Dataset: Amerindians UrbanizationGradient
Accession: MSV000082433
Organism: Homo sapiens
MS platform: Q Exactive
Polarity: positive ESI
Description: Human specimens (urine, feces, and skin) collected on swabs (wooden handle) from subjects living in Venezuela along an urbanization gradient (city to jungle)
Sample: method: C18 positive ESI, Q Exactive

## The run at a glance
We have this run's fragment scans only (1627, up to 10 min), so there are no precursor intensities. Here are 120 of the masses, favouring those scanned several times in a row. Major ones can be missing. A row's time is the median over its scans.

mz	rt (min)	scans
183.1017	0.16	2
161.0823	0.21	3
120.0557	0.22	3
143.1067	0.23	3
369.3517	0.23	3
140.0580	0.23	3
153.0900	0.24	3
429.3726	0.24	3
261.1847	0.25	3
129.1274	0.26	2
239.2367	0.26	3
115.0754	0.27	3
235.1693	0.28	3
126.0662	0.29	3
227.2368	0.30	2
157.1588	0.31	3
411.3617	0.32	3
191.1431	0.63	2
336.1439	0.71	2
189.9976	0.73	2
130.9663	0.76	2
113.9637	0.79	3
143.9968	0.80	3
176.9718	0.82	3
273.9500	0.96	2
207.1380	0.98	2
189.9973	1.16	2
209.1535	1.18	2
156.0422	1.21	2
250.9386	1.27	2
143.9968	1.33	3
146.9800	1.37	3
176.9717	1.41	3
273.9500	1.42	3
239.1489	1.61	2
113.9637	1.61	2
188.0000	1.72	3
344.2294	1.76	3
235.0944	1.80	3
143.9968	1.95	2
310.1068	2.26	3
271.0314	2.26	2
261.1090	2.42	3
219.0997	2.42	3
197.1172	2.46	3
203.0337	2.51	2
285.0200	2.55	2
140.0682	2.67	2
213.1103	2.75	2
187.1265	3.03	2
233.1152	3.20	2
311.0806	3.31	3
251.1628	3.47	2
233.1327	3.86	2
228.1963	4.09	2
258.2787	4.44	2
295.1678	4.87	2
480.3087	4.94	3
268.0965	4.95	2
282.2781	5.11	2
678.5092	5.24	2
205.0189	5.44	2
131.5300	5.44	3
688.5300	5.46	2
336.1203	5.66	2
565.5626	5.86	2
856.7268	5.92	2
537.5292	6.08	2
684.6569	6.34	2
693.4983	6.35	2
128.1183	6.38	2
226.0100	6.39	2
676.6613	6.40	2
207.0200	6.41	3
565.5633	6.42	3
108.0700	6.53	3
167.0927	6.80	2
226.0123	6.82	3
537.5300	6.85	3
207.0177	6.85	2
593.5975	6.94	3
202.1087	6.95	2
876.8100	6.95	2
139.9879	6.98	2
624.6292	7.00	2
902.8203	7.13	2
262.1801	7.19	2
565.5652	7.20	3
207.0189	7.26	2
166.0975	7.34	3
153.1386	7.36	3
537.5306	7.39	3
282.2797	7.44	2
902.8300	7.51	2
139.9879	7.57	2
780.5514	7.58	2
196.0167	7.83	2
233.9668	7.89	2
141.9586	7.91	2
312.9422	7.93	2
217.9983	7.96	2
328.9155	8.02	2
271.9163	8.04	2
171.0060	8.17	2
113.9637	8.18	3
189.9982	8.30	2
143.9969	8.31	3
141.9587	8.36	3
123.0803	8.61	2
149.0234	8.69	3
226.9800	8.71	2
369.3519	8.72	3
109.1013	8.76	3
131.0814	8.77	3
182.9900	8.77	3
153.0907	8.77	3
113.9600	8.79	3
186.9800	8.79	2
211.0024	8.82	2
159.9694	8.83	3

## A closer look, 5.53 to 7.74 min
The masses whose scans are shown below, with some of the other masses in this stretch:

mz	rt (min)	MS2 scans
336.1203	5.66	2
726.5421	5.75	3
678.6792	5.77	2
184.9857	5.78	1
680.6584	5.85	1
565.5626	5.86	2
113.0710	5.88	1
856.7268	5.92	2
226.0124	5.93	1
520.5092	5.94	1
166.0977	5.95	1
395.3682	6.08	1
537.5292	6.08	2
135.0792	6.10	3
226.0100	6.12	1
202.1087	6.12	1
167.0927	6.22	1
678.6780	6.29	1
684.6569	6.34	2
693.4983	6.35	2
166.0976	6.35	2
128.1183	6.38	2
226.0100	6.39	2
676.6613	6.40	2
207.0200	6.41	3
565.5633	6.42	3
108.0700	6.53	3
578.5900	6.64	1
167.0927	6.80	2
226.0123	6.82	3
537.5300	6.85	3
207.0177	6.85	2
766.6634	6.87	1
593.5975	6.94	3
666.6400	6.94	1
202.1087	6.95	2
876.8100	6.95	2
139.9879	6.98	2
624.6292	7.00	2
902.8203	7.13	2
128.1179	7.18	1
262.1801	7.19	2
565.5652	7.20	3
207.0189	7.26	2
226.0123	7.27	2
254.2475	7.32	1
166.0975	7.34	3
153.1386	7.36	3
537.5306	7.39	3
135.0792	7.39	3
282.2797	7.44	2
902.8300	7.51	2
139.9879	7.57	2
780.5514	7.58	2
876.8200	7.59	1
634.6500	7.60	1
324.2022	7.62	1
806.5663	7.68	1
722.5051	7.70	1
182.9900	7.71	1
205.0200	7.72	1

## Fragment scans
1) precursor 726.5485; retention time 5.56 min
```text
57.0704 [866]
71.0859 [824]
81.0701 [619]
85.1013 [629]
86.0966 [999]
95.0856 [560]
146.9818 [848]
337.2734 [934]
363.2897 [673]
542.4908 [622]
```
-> Fragments with one fitting formula: 95.0856 C7H11+, 86.0966 C5H12N+, 85.1013 C6H13+, 81.0701 C6H9+, 71.0859 C5H11+, 57.0704 C4H9+. Formula: undetermined. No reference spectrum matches.

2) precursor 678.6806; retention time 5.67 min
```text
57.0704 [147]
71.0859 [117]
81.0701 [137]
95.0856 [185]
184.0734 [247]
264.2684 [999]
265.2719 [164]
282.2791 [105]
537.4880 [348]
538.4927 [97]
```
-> Fragments with one fitting formula: 95.0856 C7H11+, 81.0701 C6H9+, 71.0859 C5H11+, 57.0704 C4H9+. Formula: undetermined. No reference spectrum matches.

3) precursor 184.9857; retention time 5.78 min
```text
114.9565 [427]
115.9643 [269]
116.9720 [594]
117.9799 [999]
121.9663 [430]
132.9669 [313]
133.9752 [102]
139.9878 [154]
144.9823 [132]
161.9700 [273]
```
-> Reads as inorganic or metal-containing ion. (p = 0.80)

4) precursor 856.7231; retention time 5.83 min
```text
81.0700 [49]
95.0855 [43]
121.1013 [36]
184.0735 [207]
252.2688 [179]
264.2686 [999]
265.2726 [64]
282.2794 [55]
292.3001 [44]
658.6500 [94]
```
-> Likely the lipid HexCer 44:1;O3 (C50H97NO9, [M+H]+). (p = 0.88).
Annotated peaks: 658.6500 = C44H84NO2+ | 292.3001 = C20H38N+ | 282.2794 = C18H36NO+ | 264.2686 = C18H34N+ | 252.2688 = C17H34N+ | 95.0855 = C7H11+ | 81.0700 = C6H9+

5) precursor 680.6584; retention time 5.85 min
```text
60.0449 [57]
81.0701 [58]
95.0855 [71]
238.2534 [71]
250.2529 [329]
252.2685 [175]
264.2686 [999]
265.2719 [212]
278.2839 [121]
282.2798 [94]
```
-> Likely formula C43H85NO4 ([M+H]+, ion C43H86NO4+). (p = 0.96). Class: Sphingolipids.
Annotated peaks: 282.2798 = C18H36NO+ | 278.2839 = C19H36N+ | 264.2686 = C18H34N+ | 252.2685 = C17H34N+ | 250.2529 = C17H32N+ | 238.2534 = C16H32N+ | 95.0855 = C7H11+ | 81.0701 = C6H9+ | 60.0449 = C2H6NO+

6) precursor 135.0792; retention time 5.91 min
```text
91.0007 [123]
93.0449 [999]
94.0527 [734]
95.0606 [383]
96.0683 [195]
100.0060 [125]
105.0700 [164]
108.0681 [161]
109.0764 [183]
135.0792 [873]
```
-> Neutral losses: HCN to 108.0681, CH2O to 105.0700. Fragments with one fitting formula: 105.0700 C8H9+, 95.0606 C5H7N2+, 93.0449 C5H5N2+. Formula: undetermined. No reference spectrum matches.

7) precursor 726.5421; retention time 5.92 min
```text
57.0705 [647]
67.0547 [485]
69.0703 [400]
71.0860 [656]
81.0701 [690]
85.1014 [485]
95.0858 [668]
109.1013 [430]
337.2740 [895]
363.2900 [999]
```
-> Likely the lipid PE O-36:4 (C41H76NO7P, [M+H]+). (p = 0.90).
Annotated peaks: 363.2900 = C23H39O3+ | 337.2740 = C21H37O3+ | 109.1013 = C8H13+ | 95.0858 = C7H11+ | 85.1014 = C6H13+ | 81.0701 = C6H9+ | 71.0860 = C5H11+ | 69.0703 = C5H9+ | 67.0547 = C5H7+ | 57.0705 = C4H9+

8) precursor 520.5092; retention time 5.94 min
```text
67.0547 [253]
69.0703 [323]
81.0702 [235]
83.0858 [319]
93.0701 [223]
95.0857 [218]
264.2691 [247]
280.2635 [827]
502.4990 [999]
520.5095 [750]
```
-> Likely formula C34H67NO3 ([M+H-H2O]+, ion C34H66NO2+). (p = 0.72).
Annotated peaks: 520.5095 = C34H66NO2+ (precursor) | 502.4990 = C34H64NO+ | 280.2635 = C18H34NO+ | 264.2691 = C18H34N+ | 95.0857 = C7H11+ | 93.0701 = C7H9+ | 83.0858 = C6H11+ | 81.0702 = C6H9+ | 69.0703 = C5H9+ | 67.0547 = C5H7+

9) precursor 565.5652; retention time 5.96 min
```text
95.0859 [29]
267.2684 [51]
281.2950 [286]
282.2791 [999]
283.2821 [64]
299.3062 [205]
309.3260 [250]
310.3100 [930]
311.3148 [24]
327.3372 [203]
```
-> Likely N-[2-(hexadecanoylamino)ethyl]octadecanamide, CCCCCCCCCCCCCCCCCC(=O)NCCNC(=O)CCCCCCCCCCCCCCC or a close isomer (C36H72N2O2, [M+H]+). (p = 0.73).
Annotated peaks: 327.3372 = C20H43N2O+ | 310.3100 = C20H40NO+ | 309.3260 = C20H41N2+ | 299.3062 = C18H39N2O+ | 282.2791 = C18H36NO+ | 281.2950 = C18H37N2+ | 267.2684 = C18H35O+

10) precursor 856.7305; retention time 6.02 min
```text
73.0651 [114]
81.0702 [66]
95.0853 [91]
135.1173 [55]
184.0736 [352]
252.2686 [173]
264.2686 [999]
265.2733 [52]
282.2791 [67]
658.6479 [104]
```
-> Fragments with one fitting formula: 135.1173 C10H15+, 95.0853 C7H11+, 81.0702 C6H9+, 73.0651 C4H9O+. Formula: undetermined. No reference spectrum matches.

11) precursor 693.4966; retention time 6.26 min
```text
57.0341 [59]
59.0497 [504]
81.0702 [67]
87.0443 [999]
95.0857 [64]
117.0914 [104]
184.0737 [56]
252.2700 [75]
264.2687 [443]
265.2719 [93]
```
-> Fragments with one fitting formula: 117.0914 C6H13O2+, 95.0857 C7H11+, 87.0443 C4H7O2+, 81.0702 C6H9+, 59.0497 C3H7O+, 57.0341 C3H5O+. Tentative formulas, best first: C39H70N2O6P+ 0.09. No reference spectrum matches.

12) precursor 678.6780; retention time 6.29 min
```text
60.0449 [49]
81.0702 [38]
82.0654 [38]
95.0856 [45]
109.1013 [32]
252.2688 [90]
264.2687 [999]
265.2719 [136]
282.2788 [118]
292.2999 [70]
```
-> Fragments are those of a ceramide. Mass fits Cer 18:1;O2/26:0, C44H87NO3, as [M+H]+.
Annotated peaks: 292.2999 = C20H38N+ | 282.2788 = C18H36NO+ | 264.2687 = C18H34N+ | 252.2688 = C17H34N+ | 95.0856 = C7H11+ | 60.0449 = C2H6NO+

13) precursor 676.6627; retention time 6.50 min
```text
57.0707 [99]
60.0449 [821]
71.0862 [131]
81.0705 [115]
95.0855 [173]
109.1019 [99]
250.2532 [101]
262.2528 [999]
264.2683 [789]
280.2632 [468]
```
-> [M+H]+ of Cer 44:2;O2, C44H85NO3 (rule-based lipid annotation).
Annotated peaks: 280.2632 = C18H34NO+ | 264.2683 = C18H34N+ | 262.2528 = C18H32N+ | 250.2532 = C17H32N+ | 109.1019 = C8H13+ | 95.0855 = C7H11+ | 81.0705 = C6H9+ | 71.0862 = C5H11+ | 60.0449 = C2H6NO+ | 57.0707 = C4H9+

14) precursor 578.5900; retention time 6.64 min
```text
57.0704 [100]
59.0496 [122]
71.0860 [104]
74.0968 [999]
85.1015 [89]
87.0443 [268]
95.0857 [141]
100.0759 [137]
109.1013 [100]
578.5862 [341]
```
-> Ion formula probably C38H76NO2+. This spectrum alone may not be enough to confirm it. (p = 0.66).
Annotated peaks: 578.5862 = C38H76NO2+ (precursor) | 109.1013 = C8H13+ | 100.0759 = C5H10NO+ | 95.0857 = C7H11+ | 87.0443 = C4H7O2+ | 85.1015 = C6H13+ | 74.0968 = C4H12N+ | 71.0860 = C5H11+ | 59.0496 = C3H7O+ | 57.0704 = C4H9+

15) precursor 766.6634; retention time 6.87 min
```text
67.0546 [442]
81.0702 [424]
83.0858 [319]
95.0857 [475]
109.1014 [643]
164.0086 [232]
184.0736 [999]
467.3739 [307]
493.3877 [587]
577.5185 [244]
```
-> Fragments with one fitting formula: 109.1014 C8H13+, 95.0857 C7H11+, 83.0858 C6H11+, 81.0702 C6H9+, 67.0546 C5H7+. Formula: undetermined. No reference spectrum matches.

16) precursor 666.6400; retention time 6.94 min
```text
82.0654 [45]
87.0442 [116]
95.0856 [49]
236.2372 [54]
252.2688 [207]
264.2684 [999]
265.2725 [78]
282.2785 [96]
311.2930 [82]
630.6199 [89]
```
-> Likely the lipid Cer 42:1;O3 (C42H83NO4, [M+H]+). (p = 0.86).
Annotated peaks: 630.6199 = C42H80NO2+ | 282.2785 = C18H36NO+ | 264.2684 = C18H34N+ | 252.2688 = C17H34N+ | 236.2372 = C16H30N+ | 95.0856 = C7H11+ | 87.0442 = C4H7O2+ | 82.0654 = C5H8N+

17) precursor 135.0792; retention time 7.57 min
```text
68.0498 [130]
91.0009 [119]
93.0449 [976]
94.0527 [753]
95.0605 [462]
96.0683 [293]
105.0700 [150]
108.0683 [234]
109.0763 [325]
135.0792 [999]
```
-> Neutral losses: HCN to 108.0683. Fragments with one fitting formula: 105.0700 C8H9+, 95.0605 C5H7N2+, 93.0449 C5H5N2+, 68.0498 C4H6N+. Formula: undetermined. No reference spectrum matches.

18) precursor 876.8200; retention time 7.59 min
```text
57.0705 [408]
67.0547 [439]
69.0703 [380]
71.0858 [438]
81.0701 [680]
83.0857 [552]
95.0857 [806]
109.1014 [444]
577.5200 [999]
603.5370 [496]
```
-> Fragments with one fitting formula: 109.1014 C8H13+, 95.0857 C7H11+, 83.0857 C6H11+, 81.0701 C6H9+, 71.0858 C5H11+, 69.0703 C5H9+, 67.0547 C5H7+, 57.0705 C4H9+. Formula: undetermined. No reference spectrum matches.

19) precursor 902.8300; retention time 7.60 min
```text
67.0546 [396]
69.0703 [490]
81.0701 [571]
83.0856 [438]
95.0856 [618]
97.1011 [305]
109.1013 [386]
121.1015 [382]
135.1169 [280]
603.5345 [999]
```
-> Fragments with one fitting formula: 135.1169 C10H15+, 121.1015 C9H13+, 109.1013 C8H13+, 97.1011 C7H13+, 95.0856 C7H11+, 83.0856 C6H11+, 81.0701 C6H9+, 69.0703 C5H9+, 67.0546 C5H7+. Formula: undetermined. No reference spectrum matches.

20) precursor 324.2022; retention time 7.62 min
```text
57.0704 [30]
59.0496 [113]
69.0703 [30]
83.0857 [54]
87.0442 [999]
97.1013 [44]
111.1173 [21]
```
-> Likely formula C14H26O7 ([M+NH4]+, ion C14H30NO7+). (p = 0.74).
Annotated peaks: 97.1013 = C7H13+ | 87.0442 = C4H7O2+ | 83.0857 = C6H11+ | 59.0496 = C3H7O+

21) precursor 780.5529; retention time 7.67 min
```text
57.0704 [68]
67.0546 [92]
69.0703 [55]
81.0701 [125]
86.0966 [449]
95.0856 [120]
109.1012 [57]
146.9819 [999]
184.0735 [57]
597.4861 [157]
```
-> Likely formula C42H80NO8P ([M+Na]+, ion C42H80NNaO8P+). (p = 0.90). Class: Glycerophospholipids.
Annotated peaks: 146.9819 = C2H5NaO4P+ | 109.1012 = C8H13+ | 95.0856 = C7H11+ | 86.0966 = C5H12N+ | 81.0701 = C6H9+ | 69.0703 = C5H9+ | 67.0546 = C5H7+ | 57.0704 = C4H9+

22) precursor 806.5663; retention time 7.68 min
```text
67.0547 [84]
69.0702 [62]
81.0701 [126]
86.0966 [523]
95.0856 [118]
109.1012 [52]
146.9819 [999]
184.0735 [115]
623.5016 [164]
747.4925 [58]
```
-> Likely formula C44H82NO8P ([M+Na]+, ion C44H82NNaO8P+). (p = 0.83). Class: Glycerophospholipids.
Annotated peaks: 747.4925 = C41H73NaO8P+ | 146.9819 = C2H5NaO4P+ | 109.1012 = C8H13+ | 95.0856 = C7H11+ | 86.0966 = C5H12N+ | 81.0701 = C6H9+ | 69.0702 = C5H9+ | 67.0547 = C5H7+

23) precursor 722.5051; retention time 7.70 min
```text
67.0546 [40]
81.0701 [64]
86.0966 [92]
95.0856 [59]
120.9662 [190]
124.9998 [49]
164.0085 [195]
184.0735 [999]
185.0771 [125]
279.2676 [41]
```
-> Ion formula probably C39H74NNaO7P+. (p = 0.84). Class: Glycerophospholipids.
Annotated peaks: 279.2676 = C19H35O+ | 164.0085 = C2H8NNaO4P+ | 95.0856 = C7H11+ | 86.0966 = C5H12N+ | 81.0701 = C6H9+

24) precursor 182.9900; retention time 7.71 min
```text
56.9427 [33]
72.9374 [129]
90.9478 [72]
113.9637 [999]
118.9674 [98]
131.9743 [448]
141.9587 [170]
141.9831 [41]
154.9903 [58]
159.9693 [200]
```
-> Reads as inorganic or metal-containing ion. (p = 0.80)

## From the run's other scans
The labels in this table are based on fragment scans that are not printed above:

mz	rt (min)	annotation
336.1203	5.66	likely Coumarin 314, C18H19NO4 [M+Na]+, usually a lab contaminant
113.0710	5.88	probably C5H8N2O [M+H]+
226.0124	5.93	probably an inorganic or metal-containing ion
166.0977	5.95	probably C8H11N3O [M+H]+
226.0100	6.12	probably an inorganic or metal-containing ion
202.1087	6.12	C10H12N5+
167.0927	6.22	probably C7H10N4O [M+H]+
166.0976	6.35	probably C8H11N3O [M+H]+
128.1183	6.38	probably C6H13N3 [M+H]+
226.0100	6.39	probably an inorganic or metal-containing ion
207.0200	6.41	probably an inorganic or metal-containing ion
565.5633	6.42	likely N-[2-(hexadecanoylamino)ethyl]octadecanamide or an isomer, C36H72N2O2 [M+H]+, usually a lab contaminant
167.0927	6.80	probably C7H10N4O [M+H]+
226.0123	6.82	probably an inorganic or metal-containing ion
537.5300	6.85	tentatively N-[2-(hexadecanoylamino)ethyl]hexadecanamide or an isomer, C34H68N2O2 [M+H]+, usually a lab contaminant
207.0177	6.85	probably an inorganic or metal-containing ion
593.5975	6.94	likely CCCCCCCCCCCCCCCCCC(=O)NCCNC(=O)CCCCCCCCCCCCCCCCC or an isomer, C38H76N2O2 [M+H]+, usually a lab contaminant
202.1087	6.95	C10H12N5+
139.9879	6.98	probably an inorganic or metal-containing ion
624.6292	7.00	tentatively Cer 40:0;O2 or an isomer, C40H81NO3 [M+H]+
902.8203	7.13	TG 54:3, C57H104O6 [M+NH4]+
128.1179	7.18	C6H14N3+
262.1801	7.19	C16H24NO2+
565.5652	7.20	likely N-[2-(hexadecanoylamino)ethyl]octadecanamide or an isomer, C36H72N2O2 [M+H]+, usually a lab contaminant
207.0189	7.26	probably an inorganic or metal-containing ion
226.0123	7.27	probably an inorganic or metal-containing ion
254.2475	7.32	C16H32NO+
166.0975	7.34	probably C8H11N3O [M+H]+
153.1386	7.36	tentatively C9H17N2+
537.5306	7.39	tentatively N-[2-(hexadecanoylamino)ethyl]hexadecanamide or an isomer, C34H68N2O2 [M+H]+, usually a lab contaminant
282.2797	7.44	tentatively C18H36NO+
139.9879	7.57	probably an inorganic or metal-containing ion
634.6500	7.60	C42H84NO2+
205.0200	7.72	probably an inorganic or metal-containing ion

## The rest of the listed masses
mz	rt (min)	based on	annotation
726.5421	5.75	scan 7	likely PE O-36:4, C41H76NO7P [M+H]+
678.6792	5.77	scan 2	unassigned
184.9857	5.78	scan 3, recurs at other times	probably an inorganic or metal-containing ion (perhaps background, or a peak's tail)
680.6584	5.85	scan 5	probably C43H85NO4 [M+H]+
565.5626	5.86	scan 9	likely N-[2-(hexadecanoylamino)ethyl]octadecanamide or an isomer, C36H72N2O2 [M+H]+, usually a lab contaminant
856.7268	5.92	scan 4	likely HexCer 44:1;O3, C50H97NO9 [M+H]+
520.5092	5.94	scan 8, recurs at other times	probably C34H67NO3 [M+H-H2O]+ (perhaps background, or a peak's tail)
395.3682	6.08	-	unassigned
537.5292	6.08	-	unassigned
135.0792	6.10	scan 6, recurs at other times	unassigned (perhaps background, or a peak's tail)
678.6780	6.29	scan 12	Cer 18:1;O2/26:0, C44H87NO3 [M+H]+
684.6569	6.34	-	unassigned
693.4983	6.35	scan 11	unassigned
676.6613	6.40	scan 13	Cer 44:2;O2, C44H85NO3 [M+H]+
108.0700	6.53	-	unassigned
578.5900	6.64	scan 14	tentatively C38H76NO2+
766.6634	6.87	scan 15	unassigned
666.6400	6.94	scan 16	likely Cer 42:1;O3, C42H83NO4 [M+H]+
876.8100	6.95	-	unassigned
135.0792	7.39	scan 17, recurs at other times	unassigned (perhaps background, or a peak's tail)
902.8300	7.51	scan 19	unassigned
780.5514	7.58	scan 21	probably C42H80NO8P [M+Na]+
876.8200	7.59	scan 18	unassigned
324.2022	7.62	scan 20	probably C14H26O7 [M+NH4]+
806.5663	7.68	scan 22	probably C44H82NO8P [M+Na]+
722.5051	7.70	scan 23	tentatively C39H74NNaO7P+
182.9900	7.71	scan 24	probably an inorganic or metal-containing ion